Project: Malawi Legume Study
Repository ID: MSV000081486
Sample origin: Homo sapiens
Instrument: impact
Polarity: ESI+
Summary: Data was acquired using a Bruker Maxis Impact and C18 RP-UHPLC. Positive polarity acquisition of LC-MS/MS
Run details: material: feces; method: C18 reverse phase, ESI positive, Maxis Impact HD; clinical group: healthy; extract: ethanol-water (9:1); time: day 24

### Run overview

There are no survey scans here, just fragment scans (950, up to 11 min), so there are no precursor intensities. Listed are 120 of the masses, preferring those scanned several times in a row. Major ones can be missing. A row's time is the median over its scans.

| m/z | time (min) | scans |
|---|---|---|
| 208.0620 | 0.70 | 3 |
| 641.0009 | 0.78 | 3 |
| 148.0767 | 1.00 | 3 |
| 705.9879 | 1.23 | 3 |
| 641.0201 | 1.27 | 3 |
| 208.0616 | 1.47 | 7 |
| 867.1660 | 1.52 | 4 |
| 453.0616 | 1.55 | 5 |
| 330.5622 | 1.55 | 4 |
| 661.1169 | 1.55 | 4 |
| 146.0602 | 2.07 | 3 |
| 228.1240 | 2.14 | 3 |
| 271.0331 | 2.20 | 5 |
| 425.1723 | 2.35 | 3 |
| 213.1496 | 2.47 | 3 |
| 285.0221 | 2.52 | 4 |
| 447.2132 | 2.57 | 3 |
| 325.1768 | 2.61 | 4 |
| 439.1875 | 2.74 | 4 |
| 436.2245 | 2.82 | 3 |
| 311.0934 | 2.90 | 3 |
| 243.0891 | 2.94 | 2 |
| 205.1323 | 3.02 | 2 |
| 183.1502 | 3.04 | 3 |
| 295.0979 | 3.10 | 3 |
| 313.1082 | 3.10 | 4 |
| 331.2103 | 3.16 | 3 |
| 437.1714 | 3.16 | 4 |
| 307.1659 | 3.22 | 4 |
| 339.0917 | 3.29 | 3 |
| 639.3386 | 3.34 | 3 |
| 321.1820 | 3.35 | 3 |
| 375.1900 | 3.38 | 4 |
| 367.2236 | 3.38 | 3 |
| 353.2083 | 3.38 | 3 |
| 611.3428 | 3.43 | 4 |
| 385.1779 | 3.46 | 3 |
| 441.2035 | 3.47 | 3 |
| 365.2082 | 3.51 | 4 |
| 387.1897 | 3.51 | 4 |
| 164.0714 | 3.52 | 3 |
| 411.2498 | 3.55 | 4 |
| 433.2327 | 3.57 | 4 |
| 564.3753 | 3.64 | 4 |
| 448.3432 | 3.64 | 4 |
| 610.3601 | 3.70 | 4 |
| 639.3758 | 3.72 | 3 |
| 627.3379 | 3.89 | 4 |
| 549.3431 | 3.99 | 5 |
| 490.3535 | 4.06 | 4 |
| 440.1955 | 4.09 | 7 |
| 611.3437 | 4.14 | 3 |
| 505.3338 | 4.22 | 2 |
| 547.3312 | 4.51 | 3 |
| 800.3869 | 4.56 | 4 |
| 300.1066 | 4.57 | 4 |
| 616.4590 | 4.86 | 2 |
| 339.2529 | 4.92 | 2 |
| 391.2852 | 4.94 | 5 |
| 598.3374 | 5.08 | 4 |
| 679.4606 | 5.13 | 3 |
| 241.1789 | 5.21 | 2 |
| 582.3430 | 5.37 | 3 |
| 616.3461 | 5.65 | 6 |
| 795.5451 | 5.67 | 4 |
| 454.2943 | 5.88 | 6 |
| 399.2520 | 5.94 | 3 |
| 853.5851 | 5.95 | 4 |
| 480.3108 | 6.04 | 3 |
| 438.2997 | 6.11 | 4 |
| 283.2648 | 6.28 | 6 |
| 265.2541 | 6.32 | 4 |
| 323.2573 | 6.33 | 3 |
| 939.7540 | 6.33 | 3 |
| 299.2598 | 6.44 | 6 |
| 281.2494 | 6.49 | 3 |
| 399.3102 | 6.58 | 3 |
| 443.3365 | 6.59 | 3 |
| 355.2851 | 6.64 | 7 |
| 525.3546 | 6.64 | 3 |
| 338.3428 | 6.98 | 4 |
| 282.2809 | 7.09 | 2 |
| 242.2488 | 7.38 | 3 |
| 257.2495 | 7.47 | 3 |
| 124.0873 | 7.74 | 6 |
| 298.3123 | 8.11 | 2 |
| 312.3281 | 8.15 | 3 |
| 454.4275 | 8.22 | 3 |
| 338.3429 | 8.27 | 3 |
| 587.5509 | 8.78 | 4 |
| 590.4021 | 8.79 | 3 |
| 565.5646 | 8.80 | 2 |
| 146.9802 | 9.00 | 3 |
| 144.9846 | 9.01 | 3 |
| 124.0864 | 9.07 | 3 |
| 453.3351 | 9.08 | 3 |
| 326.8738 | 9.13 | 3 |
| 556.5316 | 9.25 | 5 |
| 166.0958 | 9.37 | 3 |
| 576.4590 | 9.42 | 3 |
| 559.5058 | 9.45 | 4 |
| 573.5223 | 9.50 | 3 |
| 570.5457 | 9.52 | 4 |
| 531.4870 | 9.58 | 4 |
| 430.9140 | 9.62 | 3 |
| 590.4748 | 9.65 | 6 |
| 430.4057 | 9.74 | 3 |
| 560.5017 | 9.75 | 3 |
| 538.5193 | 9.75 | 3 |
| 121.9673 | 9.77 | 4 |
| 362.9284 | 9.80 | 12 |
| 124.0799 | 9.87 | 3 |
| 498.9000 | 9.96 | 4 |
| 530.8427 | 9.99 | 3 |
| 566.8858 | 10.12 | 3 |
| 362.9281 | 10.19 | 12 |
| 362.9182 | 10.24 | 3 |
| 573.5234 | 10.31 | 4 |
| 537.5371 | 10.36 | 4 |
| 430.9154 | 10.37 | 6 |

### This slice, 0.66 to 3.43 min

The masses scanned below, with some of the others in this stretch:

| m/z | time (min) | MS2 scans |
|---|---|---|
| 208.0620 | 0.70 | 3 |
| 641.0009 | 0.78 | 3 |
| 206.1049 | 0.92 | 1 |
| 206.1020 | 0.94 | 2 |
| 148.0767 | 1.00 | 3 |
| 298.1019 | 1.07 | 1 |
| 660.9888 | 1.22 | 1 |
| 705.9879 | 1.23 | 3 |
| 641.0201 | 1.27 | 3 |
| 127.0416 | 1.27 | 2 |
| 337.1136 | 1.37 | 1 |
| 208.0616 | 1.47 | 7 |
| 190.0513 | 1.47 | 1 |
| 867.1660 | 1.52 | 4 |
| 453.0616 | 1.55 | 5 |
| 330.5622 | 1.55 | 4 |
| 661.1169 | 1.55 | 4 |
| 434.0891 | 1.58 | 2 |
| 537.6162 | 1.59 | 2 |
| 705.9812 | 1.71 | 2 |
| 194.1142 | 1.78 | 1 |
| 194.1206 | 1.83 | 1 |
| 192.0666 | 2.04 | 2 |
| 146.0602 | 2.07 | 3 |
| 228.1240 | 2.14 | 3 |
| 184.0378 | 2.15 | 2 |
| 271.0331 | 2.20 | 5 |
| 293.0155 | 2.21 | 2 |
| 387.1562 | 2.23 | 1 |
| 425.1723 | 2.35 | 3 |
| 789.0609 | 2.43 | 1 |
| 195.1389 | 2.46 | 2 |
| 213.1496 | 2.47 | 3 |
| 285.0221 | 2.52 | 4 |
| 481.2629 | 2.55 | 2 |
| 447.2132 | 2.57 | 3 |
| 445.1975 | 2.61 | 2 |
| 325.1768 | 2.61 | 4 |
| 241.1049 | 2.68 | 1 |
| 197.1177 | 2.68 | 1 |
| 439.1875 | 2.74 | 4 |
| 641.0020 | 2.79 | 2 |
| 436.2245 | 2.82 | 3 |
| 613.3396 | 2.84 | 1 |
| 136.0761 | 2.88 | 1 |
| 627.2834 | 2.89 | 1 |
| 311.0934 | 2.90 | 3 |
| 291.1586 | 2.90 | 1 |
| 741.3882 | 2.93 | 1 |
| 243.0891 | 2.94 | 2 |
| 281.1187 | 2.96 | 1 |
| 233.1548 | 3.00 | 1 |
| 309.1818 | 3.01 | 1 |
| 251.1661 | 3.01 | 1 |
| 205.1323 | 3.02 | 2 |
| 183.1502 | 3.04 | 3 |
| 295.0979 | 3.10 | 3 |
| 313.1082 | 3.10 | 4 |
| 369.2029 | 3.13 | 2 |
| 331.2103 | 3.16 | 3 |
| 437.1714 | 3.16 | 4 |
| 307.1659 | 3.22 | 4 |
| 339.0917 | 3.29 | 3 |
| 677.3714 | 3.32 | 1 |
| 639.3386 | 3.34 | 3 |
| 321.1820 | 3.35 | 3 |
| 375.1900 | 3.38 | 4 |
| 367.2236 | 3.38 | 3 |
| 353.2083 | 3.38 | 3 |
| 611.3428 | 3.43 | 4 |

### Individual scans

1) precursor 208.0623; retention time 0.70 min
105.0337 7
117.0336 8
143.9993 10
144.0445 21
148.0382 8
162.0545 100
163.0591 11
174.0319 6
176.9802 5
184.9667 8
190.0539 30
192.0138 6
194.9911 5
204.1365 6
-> C10H10NO4+; most likely C10H9NO4 as [M+H]+. No structure assigned.
Annotated peaks:
105.0337: C7H5O+ loss of C3H5NO3
117.0336: C8H5O+ loss of C2H5NO3
144.0445: C9H6NO+ loss of CH2O2 + H2O
148.0382: C8H6NO2+ loss of C2H4O2
162.0545: C9H8NO2+ loss of CH2O2
Structure candidates for C10H9NO4 [M+H]+, most likely first:
2-(6-hydroxy-2-oxo-1,3-dihydroindol-3-yl)acetic acid, O=C(O)CC1C(=O)Nc2cc(O)ccc21, p=0.08
2-(7-hydroxy-2-oxo-1,3-dihydroindol-3-yl)acetic acid, O=C(O)CC1C(=O)Nc2c(O)cccc21, p=0.07
2-(5-hydroxy-2-oxo-1,3-dihydroindol-3-yl)acetic acid, O=C(O)CC1C(=O)Nc2ccc(O)cc21 (in silico), p=0.05
something else, p=0.80

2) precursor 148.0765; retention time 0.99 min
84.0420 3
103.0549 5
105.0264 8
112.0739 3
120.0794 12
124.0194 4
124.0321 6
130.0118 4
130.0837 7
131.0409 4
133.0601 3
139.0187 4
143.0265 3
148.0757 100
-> Tentative composition C9H10NO+.

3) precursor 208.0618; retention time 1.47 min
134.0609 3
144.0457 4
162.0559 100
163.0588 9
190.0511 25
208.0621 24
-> Composition C10H10NO4+; not identified further.
Annotated peaks:
162.0559: C9H8NO2+ loss of CH2O2
190.0511: C10H8NO3+ loss of H2O
208.0621: C10H10NO4+ (precursor)

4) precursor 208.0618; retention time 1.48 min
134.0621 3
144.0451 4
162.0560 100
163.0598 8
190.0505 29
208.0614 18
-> Composition C10H10NO4+; not identified further.
Annotated peaks:
144.0451: C9H6NO+ loss of CH2O2 + H2O
162.0560: C9H8NO2+ loss of CH2O2
190.0505: C10H8NO3+ loss of H2O
208.0614: C10H10NO4+ (precursor)

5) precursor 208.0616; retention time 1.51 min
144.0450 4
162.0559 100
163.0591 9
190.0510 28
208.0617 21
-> Composition C10H10NO4+; not identified further.
Annotated peaks:
162.0559: C9H8NO2+ loss of CH2O2
190.0510: C10H8NO3+ loss of H2O
208.0617: C10H10NO4+ (precursor)

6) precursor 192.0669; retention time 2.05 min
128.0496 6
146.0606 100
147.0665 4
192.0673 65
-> C10H10NO3+; most likely C10H9NO3 as [M+H]+. No structure assigned.
Annotated peaks:
128.0496: C9H6N+ loss of CH2O2 + H2O
146.0606: C9H8NO+ loss of CH2O2
192.0673: C10H10NO3+ (precursor)
Structure candidates for C10H9NO3 [M+H]+, most likely first:
(2-oxo-2,3-dihydro-1H-indol-3-yl)acetic acid, O=C(O)CC1C(O)=Nc2ccccc21, p=0.22
3-oxo-2,4-dihydro-1H-quinoline-2-carboxylic acid, O=C(O)C1Nc2ccccc2CC1=O, p=0.06
2-oxo-1,2,3,4-tetrahydroquinoline-4-carboxylic acid, O=C(O)C1CC(O)=Nc2ccccc21, p=0.03
5-hydroxyindole-3-acetic acid, O=C(O)Cc1c[nH]c2ccc(O)cc12, p=0.03
something else, p=0.66

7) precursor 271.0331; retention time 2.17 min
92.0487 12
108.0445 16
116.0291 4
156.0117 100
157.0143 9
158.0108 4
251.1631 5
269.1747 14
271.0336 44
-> [M+H]+ of C9H10N4O2S2: sulfamethizole, Cc1nnc(NS(=O)(=O)c2ccc(N)cc2)s1. Class: Benzene and substituted derivatives.
Annotated peaks:
92.0487: C6H6N+ (piece *c1ccc(N)cc1)
108.0445: C6H6NO+ loss of C3H5N3OS2
156.0117: C6H6NO2S+ (piece *S(=O)(=O)c1ccc(N)cc1)
271.0336: C9H11N4O2S2+ (precursor)
Structure candidates for C9H10N4O2S2 [M+H]+, most likely first:
sulfamethizole, Cc1nnc(NS(=O)(=O)c2ccc(N)cc2)s1, p=0.91
something else, p=0.09

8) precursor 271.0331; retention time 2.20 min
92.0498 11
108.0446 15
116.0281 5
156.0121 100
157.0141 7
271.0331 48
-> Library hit: sulfamethizole; C9H10N4O2S2; [M+H]+; Cc1nnc(NS(=O)(=O)c2ccc(N)cc2)s1. (Benzene and substituted derivatives).
Annotated peaks:
92.0498: C6H6N+ (piece *c1ccc(N)cc1)
108.0446: C6H6NO+ loss of C3H5N3OS2
116.0281: C3H6N3S+ loss of C6H5NO2S
156.0121: C6H6NO2S+ (piece *S(=O)(=O)c1ccc(N)cc1)
271.0331: C9H11N4O2S2+ (precursor)

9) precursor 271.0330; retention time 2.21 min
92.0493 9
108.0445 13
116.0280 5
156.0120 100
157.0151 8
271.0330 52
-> Neutral formula C9H10N4O2S2 ([M+H]+); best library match sulfamethizole, SMILES Cc1nnc(NS(=O)(=O)c2ccc(N)cc2)s1. (Benzenoids > Benzene and substituted derivatives).
Annotated peaks:
92.0493: C6H6N+ (piece *c1ccc(N)cc1)
108.0445: C6H6NO+ loss of C3H5N3OS2
116.0280: C3H6N3S+ loss of C6H5NO2S
156.0120: C6H6NO2S+ (piece *S(=O)(=O)c1ccc(N)cc1)
271.0330: C9H11N4O2S2+ (precursor)

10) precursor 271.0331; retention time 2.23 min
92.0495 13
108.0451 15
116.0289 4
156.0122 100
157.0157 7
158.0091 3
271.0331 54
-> [M+H]+ of sulfamethizole (C9H10N4O2S2); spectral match. Cc1nnc(NS(=O)(=O)c2ccc(N)cc2)s1. Compound class: Benzenoids / Benzene and substituted derivatives.
Annotated peaks:
92.0495: C6H6N+ (piece *c1ccc(N)cc1)
108.0451: C6H6NO+ loss of C3H5N3OS2
156.0122: C6H6NO2S+ (piece *S(=O)(=O)c1ccc(N)cc1)
158.0091: C6H8NS2+ loss of C3H3N3O2
271.0331: C9H11N4O2S2+ (precursor)

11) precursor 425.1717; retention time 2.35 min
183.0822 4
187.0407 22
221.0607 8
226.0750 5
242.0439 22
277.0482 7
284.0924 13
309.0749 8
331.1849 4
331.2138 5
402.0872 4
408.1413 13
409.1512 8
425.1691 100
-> Formula candidates: C15H29N4O8S+ 0.15.

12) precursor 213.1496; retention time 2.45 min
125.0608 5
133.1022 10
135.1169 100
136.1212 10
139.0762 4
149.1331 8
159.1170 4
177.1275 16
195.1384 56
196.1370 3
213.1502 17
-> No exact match. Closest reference: gamma-Decalactone, CCCCCCC1CCC(=O)O1 ([M+H]+ 171.1380), shifted by +42.0106 (+C2H2O). Formula C12H20O3, [M+H]+. The scaffold is a hypothesis.
Annotated peaks:
135.1169: C10H15+ loss of C2H6O3
139.0762: C8H11O2+ loss of C4H10O
177.1275: C12H17O+ loss of 2 H2O
195.1384: C12H19O2+ loss of H2O
213.1502: C12H21O3+ (precursor)

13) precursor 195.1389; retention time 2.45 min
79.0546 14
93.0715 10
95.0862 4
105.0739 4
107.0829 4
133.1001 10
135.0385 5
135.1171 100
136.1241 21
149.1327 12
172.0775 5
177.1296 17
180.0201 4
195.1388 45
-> Appears at about the same time as scan 12, and the two masses fit one molecule, C12H20O3, as [M+H]+ there and [M+H-H2O]+ here. So this ion is probably C12H19O2+.
Annotated peaks:
79.0546: C6H7+ loss of C6H12O2
95.0862: C7H11+ loss of C5H8O2
133.1001: C10H13+ loss of C2H6O2
135.1171: C10H15+ loss of C2H4O2
149.1327: C11H17+ loss of CH2O2
195.1388: C12H19O2+ (precursor)

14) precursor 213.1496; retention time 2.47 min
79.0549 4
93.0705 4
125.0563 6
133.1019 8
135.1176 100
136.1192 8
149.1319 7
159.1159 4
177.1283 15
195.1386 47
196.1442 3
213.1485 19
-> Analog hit: gamma-Decalactone | CCCCCCC1CCC(=O)O1 | [M+H]+ | delta +42.0106 | +C2H2O. Ion C12H21O3+, neutral C12H20O3. Treat the relationship as a lead only.
Annotated peaks:
93.0705: C7H9+ loss of C5H12O3
135.1176: C10H15+ loss of C2H6O3
177.1283: C12H17O+ loss of 2 H2O
195.1386: C12H19O2+ loss of H2O
213.1485: C12H21O3+ (precursor)

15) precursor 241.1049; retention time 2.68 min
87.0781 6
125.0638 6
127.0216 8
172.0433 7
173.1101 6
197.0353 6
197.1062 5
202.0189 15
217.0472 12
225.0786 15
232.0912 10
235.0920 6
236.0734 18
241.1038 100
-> Tentative composition C10H18NaO5+. This ion alone may not settle the call.

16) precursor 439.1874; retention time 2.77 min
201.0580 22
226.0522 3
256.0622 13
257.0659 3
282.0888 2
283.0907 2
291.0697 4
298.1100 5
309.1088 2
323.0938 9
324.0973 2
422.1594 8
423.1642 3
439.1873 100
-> Composition C24H27N2O6+; not identified further.
Annotated peaks:
256.0622: C14H10NO4+ loss of C10H17NO2
283.0907: C12H15N2O6+ loss of C12H12
309.1088: C14H17N2O6+ loss of C10H10
422.1594: C24H24NO6+ loss of NH3
439.1873: C24H27N2O6+ (precursor)

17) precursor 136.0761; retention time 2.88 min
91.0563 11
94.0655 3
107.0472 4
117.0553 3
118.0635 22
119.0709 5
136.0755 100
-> Tentative composition C8H10NO+. This scan alone may not settle the call.

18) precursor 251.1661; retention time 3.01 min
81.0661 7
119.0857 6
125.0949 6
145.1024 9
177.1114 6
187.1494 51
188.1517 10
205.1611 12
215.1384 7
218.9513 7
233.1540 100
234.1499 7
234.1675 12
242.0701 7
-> Composition C15H23O3+; not identified further.
Annotated peaks:
119.0857: C9H11+ loss of C6H12O3
125.0949: C8H13O+ loss of C7H10O2
145.1024: C11H13+ loss of C4H10O3
187.1494: C14H19+ loss of CH2O2 + H2O
233.1540: C15H21O2+ loss of H2O

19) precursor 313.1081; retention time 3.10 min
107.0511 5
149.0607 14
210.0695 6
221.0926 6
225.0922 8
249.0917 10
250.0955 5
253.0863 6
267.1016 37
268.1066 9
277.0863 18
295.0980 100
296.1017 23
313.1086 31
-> Level 3: related to the [M+H]+ ion of Hydrangenol, O=C1OC(c2ccc(O)cc2)Cc2cccc(O)c21, with +C3H4O (+56.0262 Da). Likely C18H16O5, observed as [M+H]+. The formula is firmer than the structure.
Annotated peaks:
225.0922: C15H13O2+ loss of C3H4O3
249.0917: C17H13O2+ loss of CH2O2 + H2O
253.0863: C16H13O3+ loss of C2H4O2
267.1016: C17H15O3+ loss of CH2O2
277.0863: C18H13O3+ loss of 2 H2O
295.0980: C18H15O4+ loss of H2O
313.1086: C18H17O5+ (precursor)

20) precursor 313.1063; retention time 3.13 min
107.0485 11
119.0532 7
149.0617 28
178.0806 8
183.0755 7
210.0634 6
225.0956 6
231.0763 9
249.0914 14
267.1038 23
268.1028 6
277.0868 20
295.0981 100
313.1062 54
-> C18H17O5+; most likely C18H16O5 as [M+H]+. No structure assigned.
Annotated peaks:
107.0485: C7H7O+
249.0914: C17H13O2+ loss of CH2O2 + H2O
267.1038: C17H15O3+ loss of CH2O2
277.0868: C18H13O3+ loss of 2 H2O
295.0981: C18H15O4+ loss of H2O
313.1062: C18H17O5+ (precursor)

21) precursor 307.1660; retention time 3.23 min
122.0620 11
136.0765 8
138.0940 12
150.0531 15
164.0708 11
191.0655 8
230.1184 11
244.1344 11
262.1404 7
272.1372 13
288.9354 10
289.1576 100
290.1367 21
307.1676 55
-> C16H23N2O4+; most likely C16H22N2O4 as [M+H]+. No structure assigned.

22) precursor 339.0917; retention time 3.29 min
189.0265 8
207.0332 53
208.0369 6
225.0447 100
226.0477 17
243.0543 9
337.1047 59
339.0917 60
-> Reads as siloxane background ion.

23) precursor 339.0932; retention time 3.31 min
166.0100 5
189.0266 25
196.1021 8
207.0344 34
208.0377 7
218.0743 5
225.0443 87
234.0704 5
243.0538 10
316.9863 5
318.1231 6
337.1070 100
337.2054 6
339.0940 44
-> Reads as siloxane background ion.

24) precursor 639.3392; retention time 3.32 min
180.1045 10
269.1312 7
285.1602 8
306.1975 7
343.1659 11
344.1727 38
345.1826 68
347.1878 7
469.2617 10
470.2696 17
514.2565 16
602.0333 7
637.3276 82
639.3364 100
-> C34H47N4O8+; most likely C34H46N4O8 as [M+H]+. No structure assigned. This scan alone may not settle the call.
Annotated peaks:
269.1312: C21H17+
285.1602: C17H21N2O2+
306.1975: C20H24N3+
343.1659: C19H23N2O4+
470.2696: C31H36NO3+ loss of C3H11N3O5
639.3364: C34H47N4O8+ (precursor)

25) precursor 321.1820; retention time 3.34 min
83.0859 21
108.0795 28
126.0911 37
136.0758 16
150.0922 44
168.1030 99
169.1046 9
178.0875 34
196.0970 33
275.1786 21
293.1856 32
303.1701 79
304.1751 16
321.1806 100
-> C17H25N2O4+; most likely C17H24N2O4 as [M+H]+. No structure assigned.
Annotated peaks:
83.0859: C6H11+
126.0911: C7H12NO+ loss of C10H13NO3
136.0758: C8H10NO+ loss of C9H15NO3
150.0922: C9H12NO+ loss of C8H13NO3
168.1030: C9H14NO2+ loss of C8H11NO2
178.0875: C10H12NO2+ loss of C7H13NO2
196.0970: C10H14NO3+ loss of C7H11NO
293.1856: C16H25N2O3+ loss of CO
303.1701: C17H23N2O3+ loss of H2O
321.1806: C17H25N2O4+ (precursor)

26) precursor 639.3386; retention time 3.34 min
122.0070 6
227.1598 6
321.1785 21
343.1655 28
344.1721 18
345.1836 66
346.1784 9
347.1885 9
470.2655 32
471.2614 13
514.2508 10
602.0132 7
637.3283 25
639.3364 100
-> C34H47N4O8+; most likely C34H46N4O8 as [M+H]+. No structure assigned. This scan alone may not settle the call.
Annotated peaks:
343.1655: C19H23N2O4+
344.1721: C16H26NO7+
639.3364: C34H47N4O8+ (precursor)

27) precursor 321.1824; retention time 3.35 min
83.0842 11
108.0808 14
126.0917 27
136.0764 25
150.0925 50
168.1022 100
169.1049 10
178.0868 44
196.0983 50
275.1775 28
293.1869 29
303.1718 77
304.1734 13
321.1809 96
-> C17H25N2O4+; most likely C17H24N2O4 as [M+H]+. No structure assigned.
Annotated peaks:
108.0808: C7H10N+
126.0917: C7H12NO+ loss of C10H13NO3
136.0764: C8H10NO+ loss of C9H15NO3
150.0925: C9H12NO+ loss of C8H13NO3
168.1022: C9H14NO2+ loss of C8H11NO2
178.0868: C10H12NO2+ loss of C7H13NO2
196.0983: C10H14NO3+ loss of C7H11NO
275.1775: C16H23N2O2+ loss of CH2O2
293.1869: C16H25N2O3+ loss of CO
303.1718: C17H23N2O3+ loss of H2O
321.1809: C17H25N2O4+ (precursor)

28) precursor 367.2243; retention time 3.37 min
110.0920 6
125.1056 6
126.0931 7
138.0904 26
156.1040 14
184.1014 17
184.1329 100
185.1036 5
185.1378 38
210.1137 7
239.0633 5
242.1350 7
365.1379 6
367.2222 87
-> Tentative composition C19H31N2O5+. This scan alone may not settle the call.
Annotated peaks:
138.0904: C8H12NO+
184.1329: C10H18NO2+ loss of C9H13NO3
210.1137: C11H16NO3+ loss of C8H15NO2
367.2222: C19H31N2O5+ (precursor)

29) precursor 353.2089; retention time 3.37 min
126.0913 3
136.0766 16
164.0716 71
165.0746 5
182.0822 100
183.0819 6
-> Tentative composition C18H29N2O5+.
Annotated peaks:
136.0766: C8H10NO+
164.0716: C9H10NO2+ loss of C9H19NO3
182.0822: C9H12NO3+ loss of C9H17NO2
183.0819: C13H11O+

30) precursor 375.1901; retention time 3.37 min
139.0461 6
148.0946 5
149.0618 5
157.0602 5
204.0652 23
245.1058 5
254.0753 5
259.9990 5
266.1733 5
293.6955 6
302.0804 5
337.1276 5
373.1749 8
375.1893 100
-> Tentative composition C18H28N2NaO5+. This ion alone may not settle the call.

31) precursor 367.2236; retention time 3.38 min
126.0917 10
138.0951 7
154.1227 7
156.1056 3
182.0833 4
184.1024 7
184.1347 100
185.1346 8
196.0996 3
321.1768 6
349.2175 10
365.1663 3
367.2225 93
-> Tentative composition C19H31N2O5+. This scan alone may not settle the call.
Annotated peaks:
126.0917: C7H12NO+
154.1227: C9H16NO+
184.1347: C10H18NO2+ loss of C9H13NO3
367.2225: C19H31N2O5+ (precursor)

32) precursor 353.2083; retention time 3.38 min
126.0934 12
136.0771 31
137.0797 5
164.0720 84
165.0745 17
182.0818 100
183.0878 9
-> Tentative composition C18H29N2O5+.
Annotated peaks:
136.0771: C8H10NO+
164.0720: C9H10NO2+ loss of C9H19NO3
182.0818: C9H12NO3+ loss of C9H17NO2

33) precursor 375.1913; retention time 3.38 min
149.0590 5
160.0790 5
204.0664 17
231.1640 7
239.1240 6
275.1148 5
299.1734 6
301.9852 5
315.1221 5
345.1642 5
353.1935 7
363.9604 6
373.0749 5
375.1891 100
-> Tentative composition C18H28N2NaO5+. This ion alone may not settle the call.

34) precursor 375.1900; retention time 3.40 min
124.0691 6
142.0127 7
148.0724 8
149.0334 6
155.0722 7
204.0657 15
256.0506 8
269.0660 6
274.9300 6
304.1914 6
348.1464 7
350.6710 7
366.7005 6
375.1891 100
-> Tentative composition C18H28N2NaO5+. This ion alone may not settle the call.

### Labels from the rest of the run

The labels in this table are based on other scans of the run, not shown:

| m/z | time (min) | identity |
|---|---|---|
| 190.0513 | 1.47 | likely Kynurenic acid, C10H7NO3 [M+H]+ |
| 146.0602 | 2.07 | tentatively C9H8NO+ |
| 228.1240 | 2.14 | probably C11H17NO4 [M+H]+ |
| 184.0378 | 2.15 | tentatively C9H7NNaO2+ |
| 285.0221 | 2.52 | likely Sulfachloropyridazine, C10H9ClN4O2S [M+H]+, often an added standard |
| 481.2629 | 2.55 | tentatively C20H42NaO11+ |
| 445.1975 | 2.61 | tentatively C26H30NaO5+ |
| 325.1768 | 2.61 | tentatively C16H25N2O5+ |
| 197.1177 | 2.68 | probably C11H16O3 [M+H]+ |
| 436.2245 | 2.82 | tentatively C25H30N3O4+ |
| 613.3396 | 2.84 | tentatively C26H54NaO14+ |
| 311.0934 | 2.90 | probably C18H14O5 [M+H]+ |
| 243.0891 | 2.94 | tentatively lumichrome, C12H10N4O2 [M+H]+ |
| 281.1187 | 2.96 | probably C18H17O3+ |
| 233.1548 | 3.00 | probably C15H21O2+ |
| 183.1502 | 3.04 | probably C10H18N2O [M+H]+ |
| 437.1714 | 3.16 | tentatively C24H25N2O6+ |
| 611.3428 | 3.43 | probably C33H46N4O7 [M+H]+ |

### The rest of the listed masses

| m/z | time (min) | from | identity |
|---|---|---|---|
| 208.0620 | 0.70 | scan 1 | probably C10H9NO4 [M+H]+ |
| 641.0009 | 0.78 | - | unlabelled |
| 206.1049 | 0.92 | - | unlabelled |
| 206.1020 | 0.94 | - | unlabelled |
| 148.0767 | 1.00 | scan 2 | tentatively C9H10NO+ |
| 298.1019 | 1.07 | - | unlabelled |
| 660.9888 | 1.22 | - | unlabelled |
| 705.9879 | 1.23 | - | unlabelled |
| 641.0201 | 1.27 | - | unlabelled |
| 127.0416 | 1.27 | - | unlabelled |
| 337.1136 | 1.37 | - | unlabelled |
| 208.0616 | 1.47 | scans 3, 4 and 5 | C10H10NO4+ |
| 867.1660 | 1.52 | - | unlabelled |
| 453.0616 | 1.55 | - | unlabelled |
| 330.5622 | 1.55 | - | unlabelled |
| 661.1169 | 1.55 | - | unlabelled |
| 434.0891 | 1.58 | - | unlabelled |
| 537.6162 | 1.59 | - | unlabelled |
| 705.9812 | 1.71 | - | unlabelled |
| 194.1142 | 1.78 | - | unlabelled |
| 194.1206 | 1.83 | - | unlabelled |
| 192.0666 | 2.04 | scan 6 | probably C10H9NO3 [M+H]+ |
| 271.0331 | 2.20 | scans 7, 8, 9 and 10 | sulfamethizole, C9H10N4O2S2 [M+H]+, often an added standard |
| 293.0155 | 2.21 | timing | probably [M+Na]+ of the molecule that gives 271.0331 (sulfamethizole), often an added standard |
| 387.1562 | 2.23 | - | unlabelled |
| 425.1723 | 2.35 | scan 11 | unlabelled |
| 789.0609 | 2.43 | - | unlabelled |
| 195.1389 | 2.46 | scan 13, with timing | probably [M+H-H2O]+ of the molecule that gives 213.1496 (C12H20O3) |
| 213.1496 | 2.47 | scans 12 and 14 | probably C12H20O3 [M+H]+ |
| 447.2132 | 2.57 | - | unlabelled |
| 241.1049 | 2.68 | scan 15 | tentatively C10H18NaO5+ |
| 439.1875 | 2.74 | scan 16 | C24H27N2O6+ |
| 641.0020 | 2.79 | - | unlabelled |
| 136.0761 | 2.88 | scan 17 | tentatively C8H10NO+ |
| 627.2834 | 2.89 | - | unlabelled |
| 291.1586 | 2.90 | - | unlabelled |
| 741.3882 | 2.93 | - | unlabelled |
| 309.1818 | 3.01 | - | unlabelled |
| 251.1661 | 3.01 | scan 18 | C15H23O3+ |
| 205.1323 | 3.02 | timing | probably [M+Na]+ of the molecule that gives 183.1502 (C10H18N2O) |
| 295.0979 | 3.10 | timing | probably [M+H-H2O]+ of the molecule that gives 313.1082 (C18H16O5) |
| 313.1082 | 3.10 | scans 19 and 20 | probably C18H16O5 [M+H]+ |
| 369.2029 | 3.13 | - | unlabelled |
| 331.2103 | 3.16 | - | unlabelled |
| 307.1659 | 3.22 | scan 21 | probably C16H22N2O4 [M+H]+ |
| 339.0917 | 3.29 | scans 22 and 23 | probably a siloxane background ion |
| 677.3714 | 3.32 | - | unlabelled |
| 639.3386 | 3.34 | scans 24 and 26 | probably C34H46N4O8 [M+H]+ |
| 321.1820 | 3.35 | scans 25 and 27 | probably C17H24N2O4 [M+H]+ |
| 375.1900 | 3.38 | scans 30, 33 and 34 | tentatively C18H28N2NaO5+ |
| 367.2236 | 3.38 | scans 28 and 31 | tentatively C19H31N2O5+ |
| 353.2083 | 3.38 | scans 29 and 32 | tentatively C18H29N2O5+ |

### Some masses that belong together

- At 2.20 min, 2 masses probably come from one molecule, sulfamethizole (C9H10N4O2S2), often an added standard: 271.0331 [M+H]+ and 293.0155 [M+Na]+.
- At 2.47 min, 2 masses probably come from one molecule, C12H20O3: 213.1496 [M+H]+ and 195.1389 [M+H-H2O]+.
- At 3.04 min, 2 masses probably come from one molecule, C10H18N2O: 183.1502 [M+H]+ and 205.1323 [M+Na]+.
- At 3.10 min, 2 masses probably come from one molecule, C18H16O5: 313.1082 [M+H]+ and 295.0979 [M+H-H2O]+.